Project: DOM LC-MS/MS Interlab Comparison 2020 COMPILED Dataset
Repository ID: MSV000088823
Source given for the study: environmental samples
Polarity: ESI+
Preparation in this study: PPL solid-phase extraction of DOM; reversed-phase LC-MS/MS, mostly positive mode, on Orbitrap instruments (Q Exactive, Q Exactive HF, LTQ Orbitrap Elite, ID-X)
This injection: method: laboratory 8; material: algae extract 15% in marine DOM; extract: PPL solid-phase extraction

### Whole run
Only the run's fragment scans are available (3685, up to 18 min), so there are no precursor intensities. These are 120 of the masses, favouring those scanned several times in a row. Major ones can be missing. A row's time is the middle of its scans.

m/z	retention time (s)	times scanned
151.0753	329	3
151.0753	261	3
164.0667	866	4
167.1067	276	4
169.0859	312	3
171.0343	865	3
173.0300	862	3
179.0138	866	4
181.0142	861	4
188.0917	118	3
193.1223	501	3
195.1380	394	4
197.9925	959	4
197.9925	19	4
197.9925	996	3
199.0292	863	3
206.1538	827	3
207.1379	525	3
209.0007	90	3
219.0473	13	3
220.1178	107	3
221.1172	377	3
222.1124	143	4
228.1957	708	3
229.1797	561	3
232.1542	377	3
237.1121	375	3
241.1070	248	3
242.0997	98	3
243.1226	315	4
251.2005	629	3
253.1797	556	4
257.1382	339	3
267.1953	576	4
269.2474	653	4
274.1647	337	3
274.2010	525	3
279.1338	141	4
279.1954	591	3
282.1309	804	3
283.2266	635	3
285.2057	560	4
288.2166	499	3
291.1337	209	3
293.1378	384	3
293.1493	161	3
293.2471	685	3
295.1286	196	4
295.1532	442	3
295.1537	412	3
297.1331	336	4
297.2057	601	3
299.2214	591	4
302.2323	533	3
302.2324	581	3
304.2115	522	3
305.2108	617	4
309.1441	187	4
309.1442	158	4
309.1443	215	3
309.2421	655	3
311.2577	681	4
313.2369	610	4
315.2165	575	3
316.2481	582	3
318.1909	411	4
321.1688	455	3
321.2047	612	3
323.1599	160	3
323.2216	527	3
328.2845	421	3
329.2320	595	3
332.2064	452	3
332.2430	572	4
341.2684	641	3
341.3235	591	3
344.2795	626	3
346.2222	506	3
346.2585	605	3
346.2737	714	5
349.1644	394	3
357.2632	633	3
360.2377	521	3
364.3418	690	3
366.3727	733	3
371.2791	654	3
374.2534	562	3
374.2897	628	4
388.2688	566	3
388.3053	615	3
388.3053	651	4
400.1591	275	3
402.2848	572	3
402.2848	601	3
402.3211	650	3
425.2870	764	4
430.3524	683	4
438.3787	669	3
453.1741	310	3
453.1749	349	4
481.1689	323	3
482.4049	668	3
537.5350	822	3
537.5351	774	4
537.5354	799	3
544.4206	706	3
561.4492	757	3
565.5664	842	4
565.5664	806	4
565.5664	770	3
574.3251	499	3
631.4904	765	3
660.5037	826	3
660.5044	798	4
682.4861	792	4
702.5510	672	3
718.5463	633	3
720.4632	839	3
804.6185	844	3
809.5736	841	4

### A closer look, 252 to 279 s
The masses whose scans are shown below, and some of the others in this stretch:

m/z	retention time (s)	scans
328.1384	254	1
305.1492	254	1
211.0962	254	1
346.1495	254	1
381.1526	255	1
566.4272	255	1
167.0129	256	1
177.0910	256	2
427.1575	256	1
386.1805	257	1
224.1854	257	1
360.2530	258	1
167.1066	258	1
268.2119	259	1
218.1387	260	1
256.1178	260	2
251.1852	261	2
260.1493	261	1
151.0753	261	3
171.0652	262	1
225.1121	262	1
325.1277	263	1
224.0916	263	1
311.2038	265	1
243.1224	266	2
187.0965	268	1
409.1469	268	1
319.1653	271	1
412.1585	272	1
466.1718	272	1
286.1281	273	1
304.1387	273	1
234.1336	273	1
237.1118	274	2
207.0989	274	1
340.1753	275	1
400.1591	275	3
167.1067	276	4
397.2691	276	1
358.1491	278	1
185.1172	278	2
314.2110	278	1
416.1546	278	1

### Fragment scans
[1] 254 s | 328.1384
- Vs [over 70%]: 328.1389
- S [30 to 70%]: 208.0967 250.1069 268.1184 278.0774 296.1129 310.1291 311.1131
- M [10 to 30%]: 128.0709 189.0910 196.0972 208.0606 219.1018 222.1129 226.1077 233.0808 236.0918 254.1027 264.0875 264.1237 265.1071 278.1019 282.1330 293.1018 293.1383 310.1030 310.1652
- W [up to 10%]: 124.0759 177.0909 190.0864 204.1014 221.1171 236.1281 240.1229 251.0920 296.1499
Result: Ion formula C15H22NO7+; adduct and structure open.
Peak assignments: 328.1389 C15H22NO7+ (precursor); 311.1131 C15H19O7+ loss of NH3; 310.1291 C15H20NO6+ loss of H2O; 296.1129 C14H18NO6+ loss of CH4O; 293.1018 C15H17O6+ loss of H2O + NH3; 278.1019 C14H16NO5+; 268.1184 C13H18NO5+ loss of C2H4O2; 265.1071 C14H17O5+ loss of CH5NO2; 264.1237 C14H18NO4+ loss of CH2O2 + H2O; 264.0875 C13H14NO5+; 254.1027 C12H16NO5+ loss of C3H6O2; 251.0920 C13H15O5+ loss of C2H7NO2; 250.1069 C13H16NO4+ loss of C2H6O3; 240.1229 C12H18NO4+ loss of C3H4O3; 236.1281 C13H18NO3+ loss of C2H4O4; 236.0918 C12H14NO4+ loss of C3H8O3; 233.0808 C13H13O4+; 226.1077 C11H16NO4+ loss of C4H6O3; 222.1129 C12H16NO3+ loss of C3H6O4; 221.1171 C13H17O3+ loss of C2H5NO4; 219.1018 C13H15O3+ loss of C2H7NO4; 208.0967 C11H14NO3+ loss of C4H8O4; 208.0606 C10H10NO4+ loss of C5H12O3; 204.1014 C12H14NO2+ loss of C3H8O5; 196.0972 C10H14NO3+ loss of C5H8O4; 190.0864 C11H12NO2+ loss of C4H10O5; 189.0910 C12H13O2+ loss of C3H9NO5; 177.0909 C11H13O2+ loss of C4H9NO5; 128.0709 C6H10NO2+; 124.0759 C7H10NO+

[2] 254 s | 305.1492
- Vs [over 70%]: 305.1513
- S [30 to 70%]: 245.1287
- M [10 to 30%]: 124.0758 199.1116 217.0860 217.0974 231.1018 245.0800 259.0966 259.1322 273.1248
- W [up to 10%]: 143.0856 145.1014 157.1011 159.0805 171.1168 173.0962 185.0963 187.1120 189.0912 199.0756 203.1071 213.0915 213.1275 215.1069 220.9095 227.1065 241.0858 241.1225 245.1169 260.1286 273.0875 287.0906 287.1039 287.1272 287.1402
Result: Ion C16H21N2O4+, likely [M+H]+ of C16H20N2O4; structure open.
Peak assignments: 305.1513 C16H21N2O4+ (precursor); 287.1402 C16H19N2O3+ loss of H2O; 273.1248 C15H17N2O3+ loss of CH4O; 260.1286 C15H18NO3+ loss of CH3NO; 259.0966 C15H15O4+ loss of CH6N2; 245.1287 C14H17N2O2+ loss of C2H4O2; 245.1169 C15H17O3+ loss of CH4N2O; 241.0858 C15H13O3+; 231.1018 C14H15O3+ loss of C2H6N2O; 227.1065 C15H15O2+ loss of CH6N2O2; 217.0974 C12H13N2O2+ loss of C4H8O2; 217.0860 C13H13O3+ loss of C3H8N2O; 215.1069 C14H15O2+ loss of C2H6N2O2; 213.1275 C15H17O+ loss of CH4N2O3; 213.0915 C14H13O2+ loss of C2H8N2O2; 203.1071 C13H15O2+ loss of C3H6N2O2; 199.1116 C14H15O+ loss of C2H6N2O3; 199.0756 C13H11O2+ loss of C3H10N2O2; 189.0912 C12H13O2+ loss of C4H8N2O2; 187.1120 C13H15O+ loss of C3H6N2O3; 185.0963 C13H13O+ loss of C3H8N2O3; 173.0962 C12H13O+ loss of C4H8N2O3; 171.1168 C13H15+ loss of C3H6N2O4; 159.0805 C11H11O+ loss of C5H10N2O3; 157.1011 C12H13+ loss of C4H8N2O4; 145.1014 C11H13+ loss of C5H8N2O4; 143.0856 C11H11+ loss of C5H10N2O4; 124.0758 C7H10NO+ loss of C9H11NO3

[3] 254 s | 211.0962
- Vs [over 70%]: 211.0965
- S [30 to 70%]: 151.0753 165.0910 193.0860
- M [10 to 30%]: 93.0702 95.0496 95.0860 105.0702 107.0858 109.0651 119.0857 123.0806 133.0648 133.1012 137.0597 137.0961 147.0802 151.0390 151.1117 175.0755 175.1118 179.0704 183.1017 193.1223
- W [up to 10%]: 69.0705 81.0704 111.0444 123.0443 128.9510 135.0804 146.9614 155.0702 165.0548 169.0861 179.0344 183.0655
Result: Ion formula C11H15O4+; adduct and structure open. A better scan would help confirm this.
Peak assignments: 211.0965 C11H15O4+ (precursor); 193.0860 C11H13O3+ loss of H2O; 183.1017 C10H15O3+ loss of CO; 183.0655 C9H11O4+ loss of C2H4; 179.0704 C10H11O3+ loss of CH4O; 175.0755 C11H11O2+ loss of 2 H2O; 169.0861 C9H13O3+ loss of C2H2O; 165.0910 C10H13O2+ loss of CH2O2; 165.0548 C9H9O3+ loss of C2H6O; 155.0702 C8H11O3+ loss of C3H4O; 151.0753 C9H11O2+ loss of C2H4O2; 151.0390 C8H7O3+ loss of C3H8O; 147.0802 C10H11O+ loss of CH2O2 + H2O; 137.0961 C9H13O+ loss of C2H2O3; 137.0597 C8H9O2+ loss of C3H6O2; 135.0804 C9H11O+ loss of C2H4O3; 133.1012 C10H13+ loss of CH2O4; 133.0648 C9H9O+ loss of C2H6O3; 123.0806 C8H11O+ loss of C3H4O3; 123.0443 C7H7O2+ loss of C4H8O2; 119.0857 C9H11+ loss of C2H4O4; 111.0444 C6H7O2+ loss of C5H8O2; 109.0651 C7H9O+ loss of C4H6O3; 107.0858 C8H11+ loss of C3H4O4; 105.0702 C8H9+ loss of C3H6O4; 95.0860 C7H11+ loss of C4H4O4; 95.0496 C6H7O+ loss of C5H8O3; 93.0702 C7H9+ loss of C4H6O4; 81.0704 C6H9+ loss of C5H6O4; 69.0705 C5H9+ loss of C6H6O4

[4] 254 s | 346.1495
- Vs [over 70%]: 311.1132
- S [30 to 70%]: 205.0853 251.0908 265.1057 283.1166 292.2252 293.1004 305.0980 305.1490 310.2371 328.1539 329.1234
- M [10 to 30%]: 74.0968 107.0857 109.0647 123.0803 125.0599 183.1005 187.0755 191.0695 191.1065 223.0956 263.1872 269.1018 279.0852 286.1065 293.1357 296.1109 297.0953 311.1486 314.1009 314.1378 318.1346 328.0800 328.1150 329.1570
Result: Ion formula probably C15H24NO8+.

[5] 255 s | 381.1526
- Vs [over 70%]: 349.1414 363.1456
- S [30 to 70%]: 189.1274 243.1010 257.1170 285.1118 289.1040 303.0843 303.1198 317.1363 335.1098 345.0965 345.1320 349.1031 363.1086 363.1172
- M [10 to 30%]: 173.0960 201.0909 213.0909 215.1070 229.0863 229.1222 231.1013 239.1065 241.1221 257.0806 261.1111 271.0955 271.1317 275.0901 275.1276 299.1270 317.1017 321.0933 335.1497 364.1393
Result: Ion formula probably C19H25O8+. A better scan would help confirm this.

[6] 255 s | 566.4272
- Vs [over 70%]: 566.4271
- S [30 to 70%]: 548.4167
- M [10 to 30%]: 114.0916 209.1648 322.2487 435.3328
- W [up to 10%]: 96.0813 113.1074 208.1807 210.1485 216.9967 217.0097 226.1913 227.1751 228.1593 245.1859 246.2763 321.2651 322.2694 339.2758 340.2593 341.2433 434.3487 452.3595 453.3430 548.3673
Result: [M+H]+ of C30H55N5O5; best candidate, uncertain: O=C1CCCCCNC(=O)CCCCCNC(=O)CCCCCNC(=O)CCCCCNC(=O)CCCCCN1.
Structure candidates for C30H55N5O5 [M+H]+, most likely first: O=C1CCCCCNC(=O)CCCCCNC(=O)CCCCCNC(=O)CCCCCNC(=O)CCCCCN1 (0.58); none of these (0.42)
Peak assignments: 566.4271 C30H56N5O5+ (precursor); 548.4167 C30H54N5O4+ loss of H2O; 452.3595 C24H46N5O3+ loss of C6H10O2; 435.3328 C24H43N4O3+ loss of C6H13NO2; 434.3487 C24H44N5O2+ loss of C6H12O3; 341.2433 C18H33N2O4+; 339.2758 C18H35N4O2+; 322.2487 C18H32N3O2+; 228.1593 C12H22NO3+; 227.1751 C12H23N2O2+; 226.1913 C12H24N3O+; 209.1648 C12H21N2O+; 114.0916 C6H12NO+; 113.1074 C6H13N2+; 96.0813 C6H10N+

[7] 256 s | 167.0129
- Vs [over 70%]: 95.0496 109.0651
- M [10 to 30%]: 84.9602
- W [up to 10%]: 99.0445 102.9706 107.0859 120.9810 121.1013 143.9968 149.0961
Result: Likely inorganic or metal-containing ion. A better scan would help confirm this.

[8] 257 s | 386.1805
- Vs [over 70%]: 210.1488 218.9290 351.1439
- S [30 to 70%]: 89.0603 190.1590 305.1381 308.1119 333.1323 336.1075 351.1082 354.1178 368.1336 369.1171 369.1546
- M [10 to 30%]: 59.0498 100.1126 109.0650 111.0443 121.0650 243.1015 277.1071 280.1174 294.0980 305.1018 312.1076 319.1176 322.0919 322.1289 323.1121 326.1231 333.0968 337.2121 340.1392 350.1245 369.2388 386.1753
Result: Ion formula probably C18H28NO8+.

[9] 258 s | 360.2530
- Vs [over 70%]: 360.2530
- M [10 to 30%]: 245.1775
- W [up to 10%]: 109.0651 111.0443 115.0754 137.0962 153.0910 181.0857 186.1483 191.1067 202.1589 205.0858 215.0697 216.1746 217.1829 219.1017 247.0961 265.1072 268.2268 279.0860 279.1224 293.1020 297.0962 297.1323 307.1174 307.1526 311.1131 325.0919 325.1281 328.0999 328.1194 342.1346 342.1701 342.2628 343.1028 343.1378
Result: Ion formula probably C22H34NO3+.

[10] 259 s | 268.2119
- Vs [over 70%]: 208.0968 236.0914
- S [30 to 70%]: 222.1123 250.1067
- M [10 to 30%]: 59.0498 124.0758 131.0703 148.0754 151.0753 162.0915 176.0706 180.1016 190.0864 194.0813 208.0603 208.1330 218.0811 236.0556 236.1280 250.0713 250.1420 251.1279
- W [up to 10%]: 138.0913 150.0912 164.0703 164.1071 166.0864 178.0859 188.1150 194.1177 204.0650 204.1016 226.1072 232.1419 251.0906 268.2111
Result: Ion formula probably C12H30NO5+. The call may need more than this one scan.

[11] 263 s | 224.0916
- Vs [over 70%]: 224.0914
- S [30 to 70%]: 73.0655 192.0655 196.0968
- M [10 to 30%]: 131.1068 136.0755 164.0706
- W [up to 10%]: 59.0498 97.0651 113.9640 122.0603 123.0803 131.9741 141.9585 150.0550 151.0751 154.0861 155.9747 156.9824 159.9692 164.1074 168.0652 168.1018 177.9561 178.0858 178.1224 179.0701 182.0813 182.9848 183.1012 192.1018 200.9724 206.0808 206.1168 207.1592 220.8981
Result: Ion formula C11H14NO4+; adduct and structure open.
Peak assignments: 224.0914 C11H14NO4+ (precursor); 206.0808 C11H12NO3+ loss of H2O; 196.0968 C10H14NO3+ loss of CO; 192.0655 C10H10NO3+ loss of CH4O; 182.0813 C9H12NO3+ loss of C2H2O; 178.0858 C10H12NO2+ loss of CH2O2; 168.1018 C9H14NO2+ loss of C2O2; 168.0652 C8H10NO3+ loss of C3H4O; 164.0706 C9H10NO2+ loss of C2H4O2; 154.0861 C8H12NO2+ loss of C3H2O2; 151.0751 C9H11O2+ loss of C2H3NO2; 150.0550 C8H8NO2+ loss of C3H6O2; 136.0755 C8H10NO+ loss of C3H4O3; 122.0603 C7H8NO+ loss of C4H6O3; 97.0651 C6H9O+ loss of C5H5NO3; 73.0655 C4H9O+ loss of C7H5NO3; 59.0498 C3H7O+ loss of C8H7NO3

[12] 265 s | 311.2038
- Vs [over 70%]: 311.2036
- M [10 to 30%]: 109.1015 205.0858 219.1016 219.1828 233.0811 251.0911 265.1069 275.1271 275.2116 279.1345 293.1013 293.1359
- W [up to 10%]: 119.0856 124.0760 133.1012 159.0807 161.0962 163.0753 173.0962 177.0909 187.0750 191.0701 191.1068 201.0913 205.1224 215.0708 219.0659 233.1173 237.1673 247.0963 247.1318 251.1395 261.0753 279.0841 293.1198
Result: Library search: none. No formula scored well. Small ions: 133.1012 C10H13+, 119.0856 C9H11+, 109.1015 C8H13+.

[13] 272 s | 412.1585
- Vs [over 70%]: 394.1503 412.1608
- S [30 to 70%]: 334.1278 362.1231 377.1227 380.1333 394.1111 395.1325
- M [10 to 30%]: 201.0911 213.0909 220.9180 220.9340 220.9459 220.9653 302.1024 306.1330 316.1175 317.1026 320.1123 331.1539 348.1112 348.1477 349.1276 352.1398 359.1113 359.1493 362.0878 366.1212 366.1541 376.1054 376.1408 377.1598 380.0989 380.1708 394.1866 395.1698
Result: Ion formula C19H26NO9+; adduct and structure open.

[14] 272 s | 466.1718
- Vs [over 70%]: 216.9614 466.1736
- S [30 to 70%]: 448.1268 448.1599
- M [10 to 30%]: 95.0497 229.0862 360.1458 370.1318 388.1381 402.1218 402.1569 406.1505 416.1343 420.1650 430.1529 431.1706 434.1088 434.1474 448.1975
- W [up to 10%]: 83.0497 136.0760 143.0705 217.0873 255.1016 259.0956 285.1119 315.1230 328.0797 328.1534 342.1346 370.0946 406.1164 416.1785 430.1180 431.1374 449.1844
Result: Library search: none. No formula scored well. Neutral losses: CH4O to 434.1474, 2 H2O to 430.1529, C2H4O2 to 406.1505, CH2O2 + H2O to 402.1569. Small ions: 143.0705 C7H11O3+, 136.0760 C8H10NO+, 95.0497 C6H7O+, 83.0497 C5H7O+.

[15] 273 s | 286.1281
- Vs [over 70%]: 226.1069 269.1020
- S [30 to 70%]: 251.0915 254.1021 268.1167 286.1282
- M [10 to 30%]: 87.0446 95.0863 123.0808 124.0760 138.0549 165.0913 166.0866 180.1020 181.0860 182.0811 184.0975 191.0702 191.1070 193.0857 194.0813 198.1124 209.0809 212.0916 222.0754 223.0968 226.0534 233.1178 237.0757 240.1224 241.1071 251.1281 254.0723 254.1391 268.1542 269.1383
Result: Ion formula C13H20NO6+; adduct and structure open.
Peak assignments: 286.1282 C13H20NO6+ (precursor); 269.1020 C13H17O6+ loss of NH3; 254.1021 C12H16NO5+ loss of CH4O; 251.0915 C13H15O5+ loss of H2O + NH3; 241.1071 C12H17O5+ loss of CH3NO; 237.0757 C12H13O5+; 226.1069 C11H16NO4+ loss of C2H4O2; 223.0968 C12H15O4+ loss of CH5NO2; 212.0916 C10H14NO4+ loss of C3H6O2; 209.0809 C11H13O4+ loss of C2H7NO2; 198.1124 C10H16NO3+ loss of C3H4O3; 194.0813 C10H12NO3+ loss of C3H8O3; 193.0857 C11H13O3+ loss of C2H7NO3; 191.1070 C12H15O2+ loss of CH5NO4; 191.0702 C11H11O3+; 184.0975 C9H14NO3+ loss of C4H6O3; 182.0811 C9H12NO3+ loss of C4H8O3; 181.0860 C10H13O3+ loss of C3H7NO3; 180.1020 C10H14NO2+ loss of C3H6O4; 166.0866 C9H12NO2+ loss of C4H8O4; 165.0913 C10H13O2+ loss of C3H7NO4; 138.0549 C7H8NO2+ loss of C6H12O4; 124.0760 C7H10NO+ loss of C6H10O5; 123.0808 C8H11O+ loss of C5H9NO5; 95.0863 C7H11+ loss of C6H9NO6; 87.0446 C4H7O2+ loss of C9H13NO4

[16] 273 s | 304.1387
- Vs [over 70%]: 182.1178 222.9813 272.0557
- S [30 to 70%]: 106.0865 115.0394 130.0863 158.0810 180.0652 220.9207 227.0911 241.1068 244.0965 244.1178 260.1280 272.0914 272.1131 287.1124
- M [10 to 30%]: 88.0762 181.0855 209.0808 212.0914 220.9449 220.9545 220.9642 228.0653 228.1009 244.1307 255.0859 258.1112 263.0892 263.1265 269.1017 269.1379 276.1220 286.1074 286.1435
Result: Ion formula probably C13H22NO7+.
Peak assignments: 287.1124 C13H19O7+ loss of NH3; 272.1131 C12H18NO6+ loss of CH4O; 269.1017 C13H17O6+ loss of H2O + NH3; 258.1112 C12H18O6+•; 255.0859 C12H15O6+; 244.1178 C11H18NO5+ loss of C2H4O2; 241.1068 C12H17O5+ loss of CH5NO2; 227.0911 C11H15O5+ loss of C2H7NO2; 212.0914 C10H14NO4+ loss of C3H8O3; 209.0808 C11H13O4+; 182.1178 C10H16NO2+ loss of C3H6O5; 181.0855 C10H13O3+ loss of C3H9NO4; 158.0810 C7H12NO3+ loss of C6H10O4; 130.0863 C6H12NO2+ loss of C7H10O5; 115.0394 C5H7O3+ loss of C8H15NO4; 106.0865 C4H12NO2+ loss of C9H10O5; 88.0762 C4H10NO+

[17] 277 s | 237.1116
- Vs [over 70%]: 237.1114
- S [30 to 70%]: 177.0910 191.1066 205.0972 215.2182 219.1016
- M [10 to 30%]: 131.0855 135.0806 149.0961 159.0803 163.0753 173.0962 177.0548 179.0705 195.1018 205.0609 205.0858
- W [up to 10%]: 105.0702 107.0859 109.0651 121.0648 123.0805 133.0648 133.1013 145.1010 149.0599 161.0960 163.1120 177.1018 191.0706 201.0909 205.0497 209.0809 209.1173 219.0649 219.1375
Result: Ion formula C13H17O4+; adduct and structure open.
Peak assignments: 237.1114 C13H17O4+ (precursor); 219.1016 C13H15O3+ loss of H2O; 209.1173 C12H17O3+ loss of CO; 209.0809 C11H13O4+ loss of C2H4; 205.0858 C12H13O3+ loss of CH4O; 201.0909 C13H13O2+ loss of 2 H2O; 195.1018 C11H15O3+ loss of C2H2O; 191.1066 C12H15O2+ loss of CH2O2; 191.0706 C11H11O3+ loss of C2H6O; 179.0705 C10H11O3+ loss of C3H6O; 177.0910 C11H13O2+ loss of C2H4O2; 177.0548 C10H9O3+ loss of C3H8O; 173.0962 C12H13O+ loss of CH2O2 + H2O; 163.1120 C11H15O+ loss of C2H2O3; 163.0753 C10H11O2+ loss of C3H6O2; 161.0960 C11H13O+ loss of C2H4O3; 159.0803 C11H11O+ loss of C2H6O3; 149.0961 C10H13O+ loss of C3H4O3; 149.0599 C9H9O2+ loss of C4H8O2; 145.1010 C11H13+ loss of C2H4O4; 135.0806 C9H11O+ loss of C4H6O3; 133.1013 C10H13+ loss of C3H4O4; 133.0648 C9H9O+ loss of C4H8O3; 131.0855 C10H11+ loss of C3H6O4; 123.0805 C8H11O+ loss of C5H6O3; 121.0648 C8H9O+ loss of C5H8O3; 109.0651 C7H9O+ loss of C6H8O3; 107.0859 C8H11+ loss of C5H6O4; 105.0702 C8H9+ loss of C5H8O4

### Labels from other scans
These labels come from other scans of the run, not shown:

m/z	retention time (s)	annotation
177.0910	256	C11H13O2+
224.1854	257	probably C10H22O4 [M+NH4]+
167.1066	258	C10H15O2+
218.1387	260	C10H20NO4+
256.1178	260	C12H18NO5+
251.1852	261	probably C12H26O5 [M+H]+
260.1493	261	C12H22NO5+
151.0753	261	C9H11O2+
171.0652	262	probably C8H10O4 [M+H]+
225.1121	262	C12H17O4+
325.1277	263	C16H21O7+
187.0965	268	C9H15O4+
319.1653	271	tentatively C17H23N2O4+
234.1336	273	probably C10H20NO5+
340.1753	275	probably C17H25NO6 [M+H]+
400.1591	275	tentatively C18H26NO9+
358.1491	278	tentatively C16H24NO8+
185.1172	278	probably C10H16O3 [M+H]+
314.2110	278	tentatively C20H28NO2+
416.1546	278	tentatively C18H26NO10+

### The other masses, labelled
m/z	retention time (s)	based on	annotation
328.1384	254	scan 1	C15H22NO7+
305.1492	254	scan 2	probably C16H20N2O4 [M+H]+
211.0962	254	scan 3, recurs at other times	probably C11H15O4+ (perhaps background, or a peak's tail)
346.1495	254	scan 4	tentatively C15H24NO8+
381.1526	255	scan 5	tentatively C19H25O8+
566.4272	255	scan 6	tentatively O=C1CCCCCNC(=O)CCCCCNC(=O)CCCCCNC(=O)CCCCCNC(=O)CCCCCN1, C30H55N5O5 [M+H]+, usually a lab contaminant
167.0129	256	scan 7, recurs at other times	probably an inorganic or metal-containing ion (perhaps background, or a peak's tail)
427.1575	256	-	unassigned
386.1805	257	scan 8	tentatively C18H28NO8+
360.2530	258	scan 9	tentatively C22H34NO3+
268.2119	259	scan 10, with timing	probably [M+NH4]+ of the molecule that gives 251.1852 (C12H26O5)
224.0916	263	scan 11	C11H14NO4+
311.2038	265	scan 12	unassigned
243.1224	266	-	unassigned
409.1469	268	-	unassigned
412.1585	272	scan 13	probably C19H26NO9+
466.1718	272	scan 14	unassigned
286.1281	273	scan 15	C13H20NO6+
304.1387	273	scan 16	tentatively C13H22NO7+
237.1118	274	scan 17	C13H17O4+
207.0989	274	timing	probably [M+Na]+ of the molecule that gives 185.1172 (C10H16O3)
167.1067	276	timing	probably [M+H-H2O]+ of the molecule that gives 185.1172 (C10H16O3)
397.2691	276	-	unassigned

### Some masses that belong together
- At 261 s, 2 masses probably come from one molecule, C12H26O5: 251.1852 [M+H]+ and 268.2119 [M+NH4]+.
- At 278 s, 3 masses probably come from one molecule, C10H16O3: 185.1172 [M+H]+, 207.0989 [M+Na]+ and 167.1067 [M+H-H2O]+.